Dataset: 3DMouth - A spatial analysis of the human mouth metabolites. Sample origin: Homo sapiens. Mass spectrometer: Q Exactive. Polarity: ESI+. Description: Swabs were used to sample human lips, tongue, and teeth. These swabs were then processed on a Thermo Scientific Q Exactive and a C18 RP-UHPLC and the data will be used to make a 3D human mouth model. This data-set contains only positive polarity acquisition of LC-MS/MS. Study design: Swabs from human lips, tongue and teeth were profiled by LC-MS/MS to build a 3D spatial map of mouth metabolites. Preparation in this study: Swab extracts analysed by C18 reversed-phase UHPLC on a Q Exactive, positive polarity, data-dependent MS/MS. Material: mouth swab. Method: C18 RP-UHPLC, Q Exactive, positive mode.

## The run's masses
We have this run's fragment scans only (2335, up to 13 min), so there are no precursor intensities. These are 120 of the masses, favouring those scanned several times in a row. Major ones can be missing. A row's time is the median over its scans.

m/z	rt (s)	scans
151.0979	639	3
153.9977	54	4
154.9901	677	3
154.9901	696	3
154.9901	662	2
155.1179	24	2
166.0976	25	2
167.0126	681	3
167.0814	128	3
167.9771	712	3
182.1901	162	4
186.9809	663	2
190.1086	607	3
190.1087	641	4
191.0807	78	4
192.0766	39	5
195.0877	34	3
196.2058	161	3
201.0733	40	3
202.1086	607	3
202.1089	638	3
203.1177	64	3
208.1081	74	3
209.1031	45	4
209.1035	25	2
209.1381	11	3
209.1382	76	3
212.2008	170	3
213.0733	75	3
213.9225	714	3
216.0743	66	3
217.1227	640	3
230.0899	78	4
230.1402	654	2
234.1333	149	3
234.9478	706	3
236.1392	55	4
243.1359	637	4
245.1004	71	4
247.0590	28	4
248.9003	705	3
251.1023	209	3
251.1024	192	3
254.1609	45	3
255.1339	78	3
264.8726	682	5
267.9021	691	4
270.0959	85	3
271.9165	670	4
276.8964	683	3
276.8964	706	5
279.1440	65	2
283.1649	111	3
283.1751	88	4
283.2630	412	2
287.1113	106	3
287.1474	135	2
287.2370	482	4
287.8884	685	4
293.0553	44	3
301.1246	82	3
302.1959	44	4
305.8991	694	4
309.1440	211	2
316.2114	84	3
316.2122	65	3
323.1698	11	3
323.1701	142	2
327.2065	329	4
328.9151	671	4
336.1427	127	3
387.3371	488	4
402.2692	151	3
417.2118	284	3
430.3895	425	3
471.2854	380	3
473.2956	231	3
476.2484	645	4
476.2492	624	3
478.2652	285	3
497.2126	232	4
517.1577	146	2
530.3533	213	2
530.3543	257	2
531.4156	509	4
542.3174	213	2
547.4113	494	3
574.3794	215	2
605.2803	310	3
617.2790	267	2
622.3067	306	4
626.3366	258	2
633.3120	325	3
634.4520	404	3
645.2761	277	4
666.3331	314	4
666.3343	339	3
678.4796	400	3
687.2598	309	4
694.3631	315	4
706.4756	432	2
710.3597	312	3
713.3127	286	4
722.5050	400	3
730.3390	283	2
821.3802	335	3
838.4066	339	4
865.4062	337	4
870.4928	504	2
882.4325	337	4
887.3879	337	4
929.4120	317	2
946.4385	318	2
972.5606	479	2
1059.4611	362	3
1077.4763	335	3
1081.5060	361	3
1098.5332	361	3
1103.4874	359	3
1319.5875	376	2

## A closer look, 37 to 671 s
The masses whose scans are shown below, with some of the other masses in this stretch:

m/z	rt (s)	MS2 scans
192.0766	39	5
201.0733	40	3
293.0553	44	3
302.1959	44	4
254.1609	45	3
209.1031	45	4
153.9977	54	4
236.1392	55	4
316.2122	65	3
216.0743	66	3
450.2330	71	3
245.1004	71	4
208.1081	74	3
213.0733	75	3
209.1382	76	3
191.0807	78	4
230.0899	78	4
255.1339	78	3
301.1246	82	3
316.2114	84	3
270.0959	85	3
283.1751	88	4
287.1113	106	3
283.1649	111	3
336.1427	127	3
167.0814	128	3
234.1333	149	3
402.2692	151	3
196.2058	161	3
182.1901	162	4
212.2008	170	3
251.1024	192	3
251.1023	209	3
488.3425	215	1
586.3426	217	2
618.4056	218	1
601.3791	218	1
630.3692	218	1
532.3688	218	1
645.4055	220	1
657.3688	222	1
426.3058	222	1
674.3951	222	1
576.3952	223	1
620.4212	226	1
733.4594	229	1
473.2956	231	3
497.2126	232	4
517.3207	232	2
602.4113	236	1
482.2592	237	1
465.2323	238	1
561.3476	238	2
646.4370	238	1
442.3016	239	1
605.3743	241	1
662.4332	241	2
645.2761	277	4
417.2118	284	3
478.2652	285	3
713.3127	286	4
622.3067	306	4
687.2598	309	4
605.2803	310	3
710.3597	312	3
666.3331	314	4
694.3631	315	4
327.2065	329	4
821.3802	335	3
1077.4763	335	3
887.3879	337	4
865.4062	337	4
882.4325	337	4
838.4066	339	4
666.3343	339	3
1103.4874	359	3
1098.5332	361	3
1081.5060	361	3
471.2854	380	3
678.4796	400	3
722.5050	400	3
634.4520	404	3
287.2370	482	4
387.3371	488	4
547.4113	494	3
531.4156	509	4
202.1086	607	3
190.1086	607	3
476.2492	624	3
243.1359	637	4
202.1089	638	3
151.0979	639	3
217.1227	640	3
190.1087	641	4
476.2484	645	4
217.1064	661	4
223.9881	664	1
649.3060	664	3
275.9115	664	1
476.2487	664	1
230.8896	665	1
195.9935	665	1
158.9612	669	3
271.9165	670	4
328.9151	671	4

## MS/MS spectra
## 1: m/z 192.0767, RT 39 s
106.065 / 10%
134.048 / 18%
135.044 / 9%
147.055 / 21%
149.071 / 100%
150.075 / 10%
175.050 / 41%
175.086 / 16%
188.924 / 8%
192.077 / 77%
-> Ion formula C9H10N3O2+; adduct and structure open. Confidence 1.00.
Assigned peaks:
106.065 C7H8N+
134.048 C7H6N2O+•
135.044 C8H7O2+
147.055 C8H7N2O+
149.071 C8H9N2O+
175.050 C9H7N2O2+
192.077 precursor

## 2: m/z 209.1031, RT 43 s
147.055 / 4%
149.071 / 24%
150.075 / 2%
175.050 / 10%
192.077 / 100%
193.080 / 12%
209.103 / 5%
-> Ion formula C9H13N4O2+; adduct and structure open. Confidence 1.00.
Assigned peaks:
149.071 C8H9N2O+
192.077 C9H10N3O2+
209.103 precursor

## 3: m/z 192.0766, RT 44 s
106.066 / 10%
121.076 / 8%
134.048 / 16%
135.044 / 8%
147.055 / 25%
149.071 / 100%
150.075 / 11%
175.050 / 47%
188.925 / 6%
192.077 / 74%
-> Ion formula C9H10N3O2+; adduct and structure open. Confidence 1.00.
Assigned peaks:
106.066 C7H8N+
121.076 C7H9N2+
134.048 C7H6N2O+•
135.044 C8H7O2+
147.055 C8H7N2O+
149.071 C8H9N2O+
175.050 C9H7N2O2+
192.077 precursor

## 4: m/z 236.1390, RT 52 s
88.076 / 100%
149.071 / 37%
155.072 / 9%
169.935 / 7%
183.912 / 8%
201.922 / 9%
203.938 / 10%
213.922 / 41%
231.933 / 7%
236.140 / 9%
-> Ion C12H18N3O2+, likely [M+H]+ of C12H17N3O2; structure open. Confidence 0.96.
Assigned peaks:
88.076 C4H10NO+
149.071 C8H9N2O+
236.140 precursor
Structure candidates for C12H17N3O2 [M+H]+, most likely first:
N-(3-amino-4-methylphenyl)morpholine-4-carboxamide, Cc1ccc(NC(=O)N2CCOCC2)cc1N 0.23
N-(5-amino-2-methylphenyl)morpholine-4-carboxamide, Cc1ccc(N)cc1NC(=O)N1CCOCC1 0.05
something else 0.72

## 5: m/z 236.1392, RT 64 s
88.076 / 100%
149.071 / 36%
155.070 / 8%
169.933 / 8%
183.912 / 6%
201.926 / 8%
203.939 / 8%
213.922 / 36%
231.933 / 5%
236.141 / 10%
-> Ion C12H18N3O2+, likely [M+H]+ of C12H17N3O2; structure open. Confidence 0.96.
Assigned peaks:
88.076 C4H10NO+
149.071 C8H9N2O+
236.141 precursor
Structure candidates for C12H17N3O2 [M+H]+, most likely first:
N-(3-amino-4-methylphenyl)morpholine-4-carboxamide, Cc1ccc(NC(=O)N2CCOCC2)cc1N 0.23
N-(5-amino-2-methylphenyl)morpholine-4-carboxamide, Cc1ccc(N)cc1NC(=O)N1CCOCC1 0.05
something else 0.72

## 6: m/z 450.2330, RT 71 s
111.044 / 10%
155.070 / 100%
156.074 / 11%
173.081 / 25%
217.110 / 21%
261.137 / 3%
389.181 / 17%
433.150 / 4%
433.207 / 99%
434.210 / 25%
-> Ion formula C20H36NO10+; adduct and structure open. Confidence 0.99. Class: Carboxylic acids and derivatives.
Assigned peaks:
111.044 C6H7O2+
173.081 C8H13O4+
217.110 C13H15NO2+•
389.181 C18H29O9+
433.207 C20H33O10+

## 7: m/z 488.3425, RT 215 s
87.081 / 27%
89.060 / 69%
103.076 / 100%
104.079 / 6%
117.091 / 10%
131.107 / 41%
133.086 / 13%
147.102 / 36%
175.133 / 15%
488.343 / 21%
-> Ion C22H50NO10+, likely [M+NH4]+ of C22H46O10; structure open. Confidence 1.00. Class: Organooxygen compounds.
Assigned peaks:
87.081 C5H11O+
89.060 C4H9O2+
103.076 C5H11O2+
117.091 C6H13O2+
131.107 C7H15O2+
147.102 C7H15O3+
175.133 C9H19O3+
488.343 precursor
Structure candidates for C22H46O10 [M+NH4]+, most likely first:
CCCOCCOCCOCCOCCOCCOCCOCCOCCOCCOC 0.49
COCCOCCOCCOCCOCCOCCOCCOCCOCCOC(C)C 0.14
something else 0.37

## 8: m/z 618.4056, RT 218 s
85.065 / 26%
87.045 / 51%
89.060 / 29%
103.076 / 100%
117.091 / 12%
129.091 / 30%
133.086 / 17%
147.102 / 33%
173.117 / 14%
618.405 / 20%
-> Tentatively C=CCOCCOCCOCCOCCOCCOCCOCCOCCOCCOCCOCCOCCOC (C28H56O13, [M+NH4]+). Confidence 0.58.
Assigned peaks:
85.065 C5H9O+
87.045 C4H7O2+
89.060 C4H9O2+
103.076 C5H11O2+
117.091 C6H13O2+
129.091 C7H13O2+
147.102 C7H15O3+
173.117 C9H17O3+
618.405 precursor
Structure candidates for C28H56O13 [M+NH4]+, most likely first:
C=CCOCCOCCOCCOCCOCCOCCOCCOCCOCCOCCOCCOCCOC 0.58
COCCOCCOCCOCCOCCOCCOCCOCCOCCOCCOCCOC1CCCCO1 0.05
C=COCCCOCCOCCOCCOCCOCCOCCOCCOCCOCCOCCOCCOC 0.03
something else 0.34

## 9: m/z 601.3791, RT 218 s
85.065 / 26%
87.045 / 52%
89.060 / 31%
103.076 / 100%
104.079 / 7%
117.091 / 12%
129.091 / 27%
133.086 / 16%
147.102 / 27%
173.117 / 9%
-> Comes out with scan 8, and the two masses fit one molecule, C28H56O13, as [M+NH4]+ there and [M+H]+ here. So this ion is probably C28H57O13+.
Assigned peaks:
85.065 C5H9O+
87.045 C4H7O2+
89.060 C4H9O2+
103.076 C5H11O2+
117.091 C6H13O2+
129.091 C7H13O2+
147.102 C7H15O3+
173.117 C9H17O3+

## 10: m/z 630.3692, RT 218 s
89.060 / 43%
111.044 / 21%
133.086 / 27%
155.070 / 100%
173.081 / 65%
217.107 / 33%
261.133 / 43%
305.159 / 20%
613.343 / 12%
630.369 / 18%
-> Ion C28H56NO14+, likely [M+NH4]+ of C28H52O14; structure open. Confidence 0.92.
Assigned peaks:
89.060 C4H9O2+
111.044 C6H7O2+
173.081 C8H13O4+
217.107 C10H17O5+
261.133 C12H21O6+
305.159 C14H25O7+
613.343 C28H53O14+
630.369 precursor

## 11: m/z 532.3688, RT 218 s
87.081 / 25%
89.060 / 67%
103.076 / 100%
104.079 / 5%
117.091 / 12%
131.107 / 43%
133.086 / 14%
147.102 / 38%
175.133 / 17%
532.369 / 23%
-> Ion C24H54NO11+, likely [M+NH4]+ of C24H50O11; structure open. Confidence 1.00. Class: Organooxygen compounds.
Assigned peaks:
87.081 C5H11O+
89.060 C4H9O2+
103.076 C5H11O2+
117.091 C6H13O2+
131.107 C7H15O2+
147.102 C7H15O3+
175.133 C9H19O3+
532.369 precursor

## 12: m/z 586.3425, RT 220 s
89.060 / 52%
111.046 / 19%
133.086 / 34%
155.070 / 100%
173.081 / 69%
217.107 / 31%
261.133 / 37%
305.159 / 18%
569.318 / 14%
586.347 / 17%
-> Ion C26H52NO13+, likely [M+NH4]+ of C26H48O13; structure open. Confidence 0.91.
Assigned peaks:
89.060 C4H9O2+
173.081 C8H13O4+
217.107 C10H17O5+
261.133 C12H21O6+
305.159 C14H25O7+
569.318 C26H49O13+
586.347 precursor

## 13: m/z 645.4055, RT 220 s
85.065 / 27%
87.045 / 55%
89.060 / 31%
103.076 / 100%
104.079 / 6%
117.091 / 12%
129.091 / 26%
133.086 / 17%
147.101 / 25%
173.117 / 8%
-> Ion formula C30H61O14+; adduct and structure open. Confidence 1.00. Class: Organooxygen compounds.
Assigned peaks:
85.065 C5H9O+
87.045 C4H7O2+
89.060 C4H9O2+
103.076 C5H11O2+
117.091 C6H13O2+
129.091 C7H13O2+
147.101 C7H15O3+
173.117 C9H17O3+

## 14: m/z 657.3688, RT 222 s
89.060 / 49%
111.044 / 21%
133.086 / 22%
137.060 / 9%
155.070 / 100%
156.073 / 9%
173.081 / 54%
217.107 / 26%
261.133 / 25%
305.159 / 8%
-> Ion formula C30H57O15+; adduct and structure open. Confidence 0.95.
Assigned peaks:
89.060 C4H9O2+
111.044 C6H7O2+
137.060 C8H9O2+
173.081 C8H13O4+
217.107 C10H17O5+
261.133 C12H21O6+
305.159 C14H25O7+

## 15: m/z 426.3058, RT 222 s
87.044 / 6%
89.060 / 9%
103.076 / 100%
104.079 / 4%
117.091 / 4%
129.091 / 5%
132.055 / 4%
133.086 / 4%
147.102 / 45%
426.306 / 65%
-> Ion formula C20H44NO8+; adduct and structure open. Confidence 0.96.
Assigned peaks:
87.044 C4H7O2+
89.060 C4H9O2+
103.076 C5H11O2+
117.091 C6H13O2+
129.091 C7H13O2+
147.102 C7H15O3+
426.306 precursor

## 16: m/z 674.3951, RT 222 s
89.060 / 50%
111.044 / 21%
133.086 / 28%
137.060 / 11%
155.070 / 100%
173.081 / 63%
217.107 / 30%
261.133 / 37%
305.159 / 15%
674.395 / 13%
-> Ion C30H60NO15+, likely [M+NH4]+ of C30H56O15; structure open. Confidence 0.93.
Assigned peaks:
89.060 C4H9O2+
111.044 C6H7O2+
137.060 C8H9O2+
173.081 C8H13O4+
217.107 C10H17O5+
261.133 C12H21O6+
305.159 C14H25O7+
674.395 precursor

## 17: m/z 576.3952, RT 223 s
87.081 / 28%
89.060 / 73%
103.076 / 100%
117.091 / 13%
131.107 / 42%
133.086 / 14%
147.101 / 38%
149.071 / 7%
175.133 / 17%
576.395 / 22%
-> Ion C26H58NO12+, likely [M+NH4]+ of C26H54O12; structure open. Confidence 1.00. Class: Organooxygen compounds.
Assigned peaks:
87.081 C5H11O+
89.060 C4H9O2+
103.076 C5H11O2+
117.091 C6H13O2+
131.107 C7H15O2+
147.101 C7H15O3+
175.133 C9H19O3+
576.395 precursor
Structure candidates for C26H54O12 [M+NH4]+, most likely first:
COCCOCCOCCOCCOCCOCCOCCOCCOCCOCCOCCOC(C)C 0.07
CCCOCCOCCOCCOCCOCCOCCOCCOCCOCCOCCOCCOC 0.07
something else 0.86

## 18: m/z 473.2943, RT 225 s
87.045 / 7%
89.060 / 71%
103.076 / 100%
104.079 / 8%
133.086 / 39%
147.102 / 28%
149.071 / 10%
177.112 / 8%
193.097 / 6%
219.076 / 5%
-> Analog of undecaethylene glycol (OCCOCCOCCOCCOCCOCCOCCOCCOCCOCCOCCO); mass difference -30.0106, -CH2O. Likely C21H44O11, observed as [M+H]+. The formula is firmer than the structure.
Assigned peaks:
87.045 C4H7O2+
89.060 C4H9O2+
103.076 C5H11O2+
147.102 C7H15O3+
177.112 C8H17O4+

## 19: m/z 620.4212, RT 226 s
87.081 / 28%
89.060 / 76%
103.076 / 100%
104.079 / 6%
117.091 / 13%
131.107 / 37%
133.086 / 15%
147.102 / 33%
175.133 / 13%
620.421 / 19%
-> Ion C28H62NO13+, likely [M+NH4]+ of C28H58O13; structure open. Confidence 1.00. Class: Organooxygen compounds.
Assigned peaks:
87.081 C5H11O+
89.060 C4H9O2+
103.076 C5H11O2+
117.091 C6H13O2+
131.107 C7H15O2+
147.102 C7H15O3+
175.133 C9H19O3+
620.421 precursor

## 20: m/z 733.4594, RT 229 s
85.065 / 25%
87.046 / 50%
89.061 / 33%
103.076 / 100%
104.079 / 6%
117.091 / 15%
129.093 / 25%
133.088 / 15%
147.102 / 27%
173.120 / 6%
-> Ion formula C34H69O16+; adduct and structure open. This ion alone may not settle the call. Confidence 0.90.
Assigned peaks:
85.065 C5H9O+
103.076 C5H11O2+
117.091 C6H13O2+
147.102 C7H15O3+

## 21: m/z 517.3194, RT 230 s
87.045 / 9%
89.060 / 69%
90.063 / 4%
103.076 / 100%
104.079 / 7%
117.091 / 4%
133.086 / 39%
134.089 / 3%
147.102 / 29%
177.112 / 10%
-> Ion formula C23H49O12+; adduct and structure open. Confidence 0.99. Class: Organooxygen compounds.
Assigned peaks:
87.045 C4H7O2+
89.060 C4H9O2+
103.076 C5H11O2+
117.091 C6H13O2+
147.102 C7H15O3+
177.112 C8H17O4+

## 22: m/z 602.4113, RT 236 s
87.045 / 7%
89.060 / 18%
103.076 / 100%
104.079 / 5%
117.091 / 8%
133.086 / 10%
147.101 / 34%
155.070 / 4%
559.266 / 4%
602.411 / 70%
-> Ion C28H60NO12+, likely [M+NH4]+ of C28H56O12; structure open. Confidence 0.92.
Assigned peaks:
87.045 C4H7O2+
89.060 C4H9O2+
103.076 C5H11O2+
117.091 C6H13O2+
147.101 C7H15O3+
602.411 precursor

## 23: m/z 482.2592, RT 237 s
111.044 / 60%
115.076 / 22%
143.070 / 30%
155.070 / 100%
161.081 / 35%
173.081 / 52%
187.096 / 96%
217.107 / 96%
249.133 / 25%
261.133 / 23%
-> Ion C21H40NO11+, likely [M+NH4]+ of C21H36O11; structure open. Confidence 0.96.
Assigned peaks:
111.044 C6H7O2+
115.076 C6H11O2+
143.070 C7H11O3+
161.081 C7H13O4+
173.081 C8H13O4+
187.096 C9H15O4+
217.107 C10H17O5+
249.133 C11H21O6+
261.133 C12H21O6+

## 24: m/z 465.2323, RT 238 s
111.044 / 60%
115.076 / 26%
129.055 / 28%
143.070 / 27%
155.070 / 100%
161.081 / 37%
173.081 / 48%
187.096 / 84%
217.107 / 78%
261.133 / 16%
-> Comes out with scan 23, and together they fit one molecule, C21H36O11, as [M+NH4]+ there and [M+H]+ here. That would make the ion C21H37O11+.
Assigned peaks:
111.044 C6H7O2+
115.076 C6H11O2+
129.055 C6H9O3+
143.070 C7H11O3+
161.081 C7H13O4+
173.081 C8H13O4+
187.096 C9H15O4+
217.107 C10H17O5+
261.133 C12H21O6+

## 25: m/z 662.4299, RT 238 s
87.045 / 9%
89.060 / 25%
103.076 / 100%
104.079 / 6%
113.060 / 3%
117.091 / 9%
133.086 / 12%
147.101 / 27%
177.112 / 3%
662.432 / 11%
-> Ion C30H64NO14+, likely [M+NH4]+ of C30H60O14; structure open. Confidence 0.98. Class: Organooxygen compounds.
Assigned peaks:
87.045 C4H7O2+
89.060 C4H9O2+
103.076 C5H11O2+
117.091 C6H13O2+
147.101 C7H15O3+
662.432 precursor

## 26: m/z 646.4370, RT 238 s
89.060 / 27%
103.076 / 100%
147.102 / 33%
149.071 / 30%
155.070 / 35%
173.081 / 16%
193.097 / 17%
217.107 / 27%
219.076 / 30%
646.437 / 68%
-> Ion C30H64NO13+, likely [M+NH4]+ of C30H60O13; structure open. Confidence 0.92.
Assigned peaks:
89.060 C4H9O2+
103.076 C5H11O2+
147.102 C7H15O3+
173.081 C8H13O4+
217.107 C10H17O5+
646.437 precursor

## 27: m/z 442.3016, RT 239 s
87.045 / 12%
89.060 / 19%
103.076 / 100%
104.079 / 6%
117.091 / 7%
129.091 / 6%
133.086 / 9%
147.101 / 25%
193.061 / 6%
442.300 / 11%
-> Ion C20H44NO9+, likely [M+NH4]+ of C20H40O9; structure open. Confidence 0.92.
Assigned peaks:
87.045 C4H7O2+
89.060 C4H9O2+
103.076 C5H11O2+
117.091 C6H13O2+
129.091 C7H13O2+
147.101 C7H15O3+
442.300 precursor
Structure candidates for C20H40O9 [M+NH4]+, most likely first:
C=CCOCCOCCOCCOCCOCCOCCOCCOCCOC 0.45
something else 0.55

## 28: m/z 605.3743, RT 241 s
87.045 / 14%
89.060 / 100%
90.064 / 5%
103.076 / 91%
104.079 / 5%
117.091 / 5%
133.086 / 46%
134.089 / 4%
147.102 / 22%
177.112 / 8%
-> Ion formula C27H57O14+; adduct and structure open. Confidence 0.98. Class: Organooxygen compounds.
Assigned peaks:
87.045 C4H7O2+
89.060 C4H9O2+
103.076 C5H11O2+
117.091 C6H13O2+
147.102 C7H15O3+
177.112 C8H17O4+

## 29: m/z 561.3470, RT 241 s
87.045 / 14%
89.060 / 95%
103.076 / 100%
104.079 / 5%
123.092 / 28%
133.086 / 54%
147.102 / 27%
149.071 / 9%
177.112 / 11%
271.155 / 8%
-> Ion C25H53O13+, likely [M+H]+ of C25H52O13; structure open. Confidence 0.98.
Assigned peaks:
87.045 C4H7O2+
89.060 C4H9O2+
103.076 C5H11O2+
147.102 C7H15O3+
177.112 C8H17O4+
271.155 C14H23O5+
Structure candidates for C25H52O13 [M+H]+, most likely first:
COCCOCCOCCOCCOCCOCCOCCOCCOCCOCCOCCOCCO 0.51
something else 0.49

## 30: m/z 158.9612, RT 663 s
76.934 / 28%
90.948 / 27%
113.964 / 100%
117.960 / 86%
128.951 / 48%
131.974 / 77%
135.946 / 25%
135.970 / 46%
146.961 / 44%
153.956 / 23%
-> Reads as inorganic or metal-containing ion. Confidence 0.80.

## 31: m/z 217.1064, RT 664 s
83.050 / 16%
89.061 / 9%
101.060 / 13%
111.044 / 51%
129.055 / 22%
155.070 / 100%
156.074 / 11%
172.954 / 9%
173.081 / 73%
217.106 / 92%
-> Tentatively Lactone G (AA-DEG), O=C1CCCCC(=O)OCCOCCO1 (C10H16O5, [M+H]+). Confidence 0.62.
Assigned peaks:
83.050 C5H7O+
101.060 C5H9O2+
111.044 C6H7O2+
129.055 C6H9O3+
173.081 C8H13O4+
217.106 precursor
Structure candidates for C10H16O5 [M+H]+, most likely first:
Lactone G (AA-DEG), O=C1CCCCC(=O)OCCOCCO1 0.62
something else 0.38

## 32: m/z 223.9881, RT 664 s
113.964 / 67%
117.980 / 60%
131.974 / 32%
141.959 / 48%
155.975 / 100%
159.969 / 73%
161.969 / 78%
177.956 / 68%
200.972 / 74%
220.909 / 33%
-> Reads as inorganic or metal-containing ion. Confidence 0.80.

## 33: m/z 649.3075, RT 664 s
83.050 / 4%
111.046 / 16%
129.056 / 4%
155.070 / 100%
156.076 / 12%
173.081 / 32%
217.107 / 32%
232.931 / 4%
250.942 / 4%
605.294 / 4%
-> Tentative composition C30H49O15+. This ion alone may not settle the call. Confidence 0.87.
Assigned peaks:
83.050 C5H7O+
173.081 C8H13O4+
217.107 C10H17O5+

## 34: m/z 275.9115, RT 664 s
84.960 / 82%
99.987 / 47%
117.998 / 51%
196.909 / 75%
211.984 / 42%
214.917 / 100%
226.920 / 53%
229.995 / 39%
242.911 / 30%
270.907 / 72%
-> Reads as inorganic or metal-containing ion. Confidence 0.80.

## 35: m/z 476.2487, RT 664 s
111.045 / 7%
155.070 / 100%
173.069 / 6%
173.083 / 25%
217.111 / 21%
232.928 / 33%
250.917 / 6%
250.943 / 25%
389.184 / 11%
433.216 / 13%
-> Tentative composition C22H38NO10+. This ion alone may not settle the call. Confidence 0.51.
Assigned peaks:
111.045 C6H7O2+
173.083 C11H11NO+•
217.111 C13H15NO2+•

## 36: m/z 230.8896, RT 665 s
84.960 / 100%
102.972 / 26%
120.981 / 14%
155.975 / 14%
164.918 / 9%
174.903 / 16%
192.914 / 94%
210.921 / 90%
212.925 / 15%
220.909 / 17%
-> Reads as inorganic or metal-containing ion. Confidence 0.80.

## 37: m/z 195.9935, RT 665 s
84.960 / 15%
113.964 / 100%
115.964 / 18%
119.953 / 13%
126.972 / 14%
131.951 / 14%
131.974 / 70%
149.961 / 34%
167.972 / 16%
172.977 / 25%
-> Reads as inorganic or metal-containing ion. Confidence 0.80.

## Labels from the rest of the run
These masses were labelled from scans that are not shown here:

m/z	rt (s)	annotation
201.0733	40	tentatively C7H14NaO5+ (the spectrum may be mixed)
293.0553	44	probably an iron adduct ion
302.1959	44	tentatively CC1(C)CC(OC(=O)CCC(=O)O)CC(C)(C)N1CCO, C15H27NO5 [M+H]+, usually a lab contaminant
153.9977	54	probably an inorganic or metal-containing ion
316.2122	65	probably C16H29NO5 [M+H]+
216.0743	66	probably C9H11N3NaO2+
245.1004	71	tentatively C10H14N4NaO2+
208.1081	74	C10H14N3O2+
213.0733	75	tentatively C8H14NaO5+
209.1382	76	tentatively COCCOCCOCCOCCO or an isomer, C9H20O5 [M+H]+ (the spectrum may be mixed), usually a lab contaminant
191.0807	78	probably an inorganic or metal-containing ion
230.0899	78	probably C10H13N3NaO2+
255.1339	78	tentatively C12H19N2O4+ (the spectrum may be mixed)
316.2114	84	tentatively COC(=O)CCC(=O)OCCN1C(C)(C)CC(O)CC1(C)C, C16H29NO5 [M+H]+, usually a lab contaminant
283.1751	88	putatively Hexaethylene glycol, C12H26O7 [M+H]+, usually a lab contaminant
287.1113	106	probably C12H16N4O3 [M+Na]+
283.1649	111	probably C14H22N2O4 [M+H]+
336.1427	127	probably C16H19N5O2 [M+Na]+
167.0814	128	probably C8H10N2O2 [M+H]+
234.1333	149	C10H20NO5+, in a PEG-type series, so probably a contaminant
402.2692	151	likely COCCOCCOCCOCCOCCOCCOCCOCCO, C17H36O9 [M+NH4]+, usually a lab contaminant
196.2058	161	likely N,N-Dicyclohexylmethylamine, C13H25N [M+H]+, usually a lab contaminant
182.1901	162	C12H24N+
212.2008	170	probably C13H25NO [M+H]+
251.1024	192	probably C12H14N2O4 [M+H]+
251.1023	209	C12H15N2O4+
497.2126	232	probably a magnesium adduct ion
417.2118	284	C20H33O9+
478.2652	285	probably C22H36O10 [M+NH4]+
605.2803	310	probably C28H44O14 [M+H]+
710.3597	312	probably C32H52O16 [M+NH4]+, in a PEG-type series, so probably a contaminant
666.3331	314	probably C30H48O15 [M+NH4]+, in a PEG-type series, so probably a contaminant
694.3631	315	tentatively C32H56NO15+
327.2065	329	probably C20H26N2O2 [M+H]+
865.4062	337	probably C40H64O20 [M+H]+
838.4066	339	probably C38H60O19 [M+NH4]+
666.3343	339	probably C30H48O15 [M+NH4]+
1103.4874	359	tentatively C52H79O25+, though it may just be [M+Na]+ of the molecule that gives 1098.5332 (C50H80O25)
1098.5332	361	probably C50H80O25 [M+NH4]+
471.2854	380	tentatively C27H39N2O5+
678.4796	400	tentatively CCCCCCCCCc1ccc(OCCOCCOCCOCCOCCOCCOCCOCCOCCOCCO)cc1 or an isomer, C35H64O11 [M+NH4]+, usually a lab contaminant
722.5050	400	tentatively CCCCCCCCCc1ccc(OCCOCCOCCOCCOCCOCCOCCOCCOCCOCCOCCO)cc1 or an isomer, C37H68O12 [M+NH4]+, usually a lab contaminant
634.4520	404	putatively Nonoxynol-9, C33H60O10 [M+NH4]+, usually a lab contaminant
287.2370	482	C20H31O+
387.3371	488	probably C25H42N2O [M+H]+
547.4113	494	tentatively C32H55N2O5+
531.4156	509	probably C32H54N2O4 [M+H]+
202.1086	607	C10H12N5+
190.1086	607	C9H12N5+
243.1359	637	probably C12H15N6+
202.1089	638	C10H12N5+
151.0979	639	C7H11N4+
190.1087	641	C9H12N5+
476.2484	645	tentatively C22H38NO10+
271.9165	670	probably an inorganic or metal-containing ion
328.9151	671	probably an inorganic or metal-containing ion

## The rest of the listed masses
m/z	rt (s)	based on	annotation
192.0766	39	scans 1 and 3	C9H10N3O2+
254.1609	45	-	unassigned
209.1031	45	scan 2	C9H13N4O2+
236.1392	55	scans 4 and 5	probably C12H17N3O2 [M+H]+
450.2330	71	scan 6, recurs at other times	C20H36NO10+ (perhaps background, or a peak's tail)
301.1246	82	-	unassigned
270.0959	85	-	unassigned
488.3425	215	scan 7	probably C22H46O10 [M+NH4]+, in a PEG-type series, so probably a contaminant
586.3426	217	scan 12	probably C26H48O13 [M+NH4]+, in a PEG-type series, so probably a contaminant
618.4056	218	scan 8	tentatively C=CCOCCOCCOCCOCCOCCOCCOCCOCCOCCOCCOCCOCCOC, C28H56O13 [M+NH4]+, usually a lab contaminant
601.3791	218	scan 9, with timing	probably [M+H]+ of the molecule that gives 618.4056 (tentatively C=CCOCCOCCOCCOCCOCCOCCOCCOCCOCCOCCOCCOCCOC), usually a lab contaminant
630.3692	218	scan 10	probably C28H52O14 [M+NH4]+, in a PEG-type series, so probably a contaminant
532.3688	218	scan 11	probably C24H50O11 [M+NH4]+, in a PEG-type series, so probably a contaminant
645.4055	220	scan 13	C30H61O14+, in a PEG-type series, so probably a contaminant
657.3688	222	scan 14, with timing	probably [M+H]+ of the molecule that gives 674.3951 (C30H56O15), in a PEG-type series, so probably a contaminant
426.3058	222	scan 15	C20H44NO8+, in a PEG-type series, so probably a contaminant
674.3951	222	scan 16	probably C30H56O15 [M+NH4]+, in a PEG-type series, so probably a contaminant
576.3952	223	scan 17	probably C26H54O12 [M+NH4]+, in a PEG-type series, so probably a contaminant
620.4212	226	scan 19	probably C28H58O13 [M+NH4]+, in a PEG-type series, so probably a contaminant
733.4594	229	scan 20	probably C34H69O16+, in a PEG-type series, so probably a contaminant
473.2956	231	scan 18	probably C21H44O11 [M+H]+, in a PEG-type series, so probably a contaminant
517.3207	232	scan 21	C23H49O12+, in a PEG-type series, so probably a contaminant
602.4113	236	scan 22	probably C28H56O12 [M+NH4]+, in a PEG-type series, so probably a contaminant
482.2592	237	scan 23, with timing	probably [M+NH4]+ of the molecule that gives 465.2323 (C21H36O11)
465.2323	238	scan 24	probably C21H36O11 [M+H]+
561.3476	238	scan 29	probably C25H52O13 [M+H]+, in a PEG-type series, so probably a contaminant
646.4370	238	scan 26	probably C30H60O13 [M+NH4]+, in a PEG-type series, so probably a contaminant
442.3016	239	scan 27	probably C20H40O9 [M+NH4]+, in a PEG-type series, so probably a contaminant
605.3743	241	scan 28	C27H57O14+, in a PEG-type series, so probably a contaminant
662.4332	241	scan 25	probably C30H60O14 [M+NH4]+, in a PEG-type series, so probably a contaminant
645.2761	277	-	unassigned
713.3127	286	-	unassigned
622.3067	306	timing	probably [M+NH4]+ of the molecule that gives 605.2803 (C28H44O14)
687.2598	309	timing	probably [M+K]+ of the molecule that gives 666.3331 (C30H48O15), in a PEG-type series, so probably a contaminant
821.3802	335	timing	probably [M+H]+ of the molecule that gives 838.4066 (C38H60O19)
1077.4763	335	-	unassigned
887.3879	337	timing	probably [M+Na]+ of the molecule that gives 865.4062 (C40H64O20)
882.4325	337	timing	probably [M+NH4]+ of the molecule that gives 865.4062 (C40H64O20)
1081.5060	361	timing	probably [M+H]+ of the molecule that gives 1098.5332 (C50H80O25)
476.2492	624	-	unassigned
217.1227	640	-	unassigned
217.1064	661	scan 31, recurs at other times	tentatively Lactone G (AA-DEG), C10H16O5 [M+H]+, usually a lab contaminant (perhaps background, or a peak's tail)
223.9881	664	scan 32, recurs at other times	probably an inorganic or metal-containing ion (perhaps background, or a peak's tail)
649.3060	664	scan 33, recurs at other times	tentatively C30H49O15+ (perhaps background, or a peak's tail)
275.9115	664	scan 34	probably an inorganic or metal-containing ion
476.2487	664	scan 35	tentatively C22H38NO10+
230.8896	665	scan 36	probably an inorganic or metal-containing ion
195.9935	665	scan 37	probably an inorganic or metal-containing ion
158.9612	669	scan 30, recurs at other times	probably an inorganic or metal-containing ion (perhaps background, or a peak's tail)

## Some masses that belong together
- At 218 s, 2 masses probably come from one molecule, tentatively C=CCOCCOCCOCCOCCOCCOCCOCCOCCOCCOCCOCCOCCOC (C28H56O13), usually a lab contaminant: 618.4056 [M+NH4]+ and 601.3791 [M+H]+.
- At 222 s, 2 masses probably come from one molecule, C30H56O15, in a PEG-type series, so probably a contaminant: 674.3951 [M+NH4]+ and 657.3688 [M+H]+.
- At 238 s, 2 masses probably come from one molecule, C21H36O11: 465.2323 [M+H]+ and 482.2592 [M+NH4]+.
- At 310 s, 2 masses probably come from one molecule, C28H44O14: 605.2803 [M+H]+ and 622.3067 [M+NH4]+.
- At 314 s, 2 masses probably come from one molecule, C30H48O15, in a PEG-type series, so probably a contaminant: 666.3331 [M+NH4]+ and 687.2598 [M+K]+.
- At 337 s, 3 masses probably come from one molecule, C40H64O20: 865.4062 [M+H]+, 887.3879 [M+Na]+ and 882.4325 [M+NH4]+.
- At 339 s, 2 masses probably come from one molecule, C38H60O19: 838.4066 [M+NH4]+ and 821.3802 [M+H]+.
- At 361 s, 2 masses probably come from one molecule, C50H80O25: 1098.5332 [M+NH4]+ and 1081.5060 [M+H]+.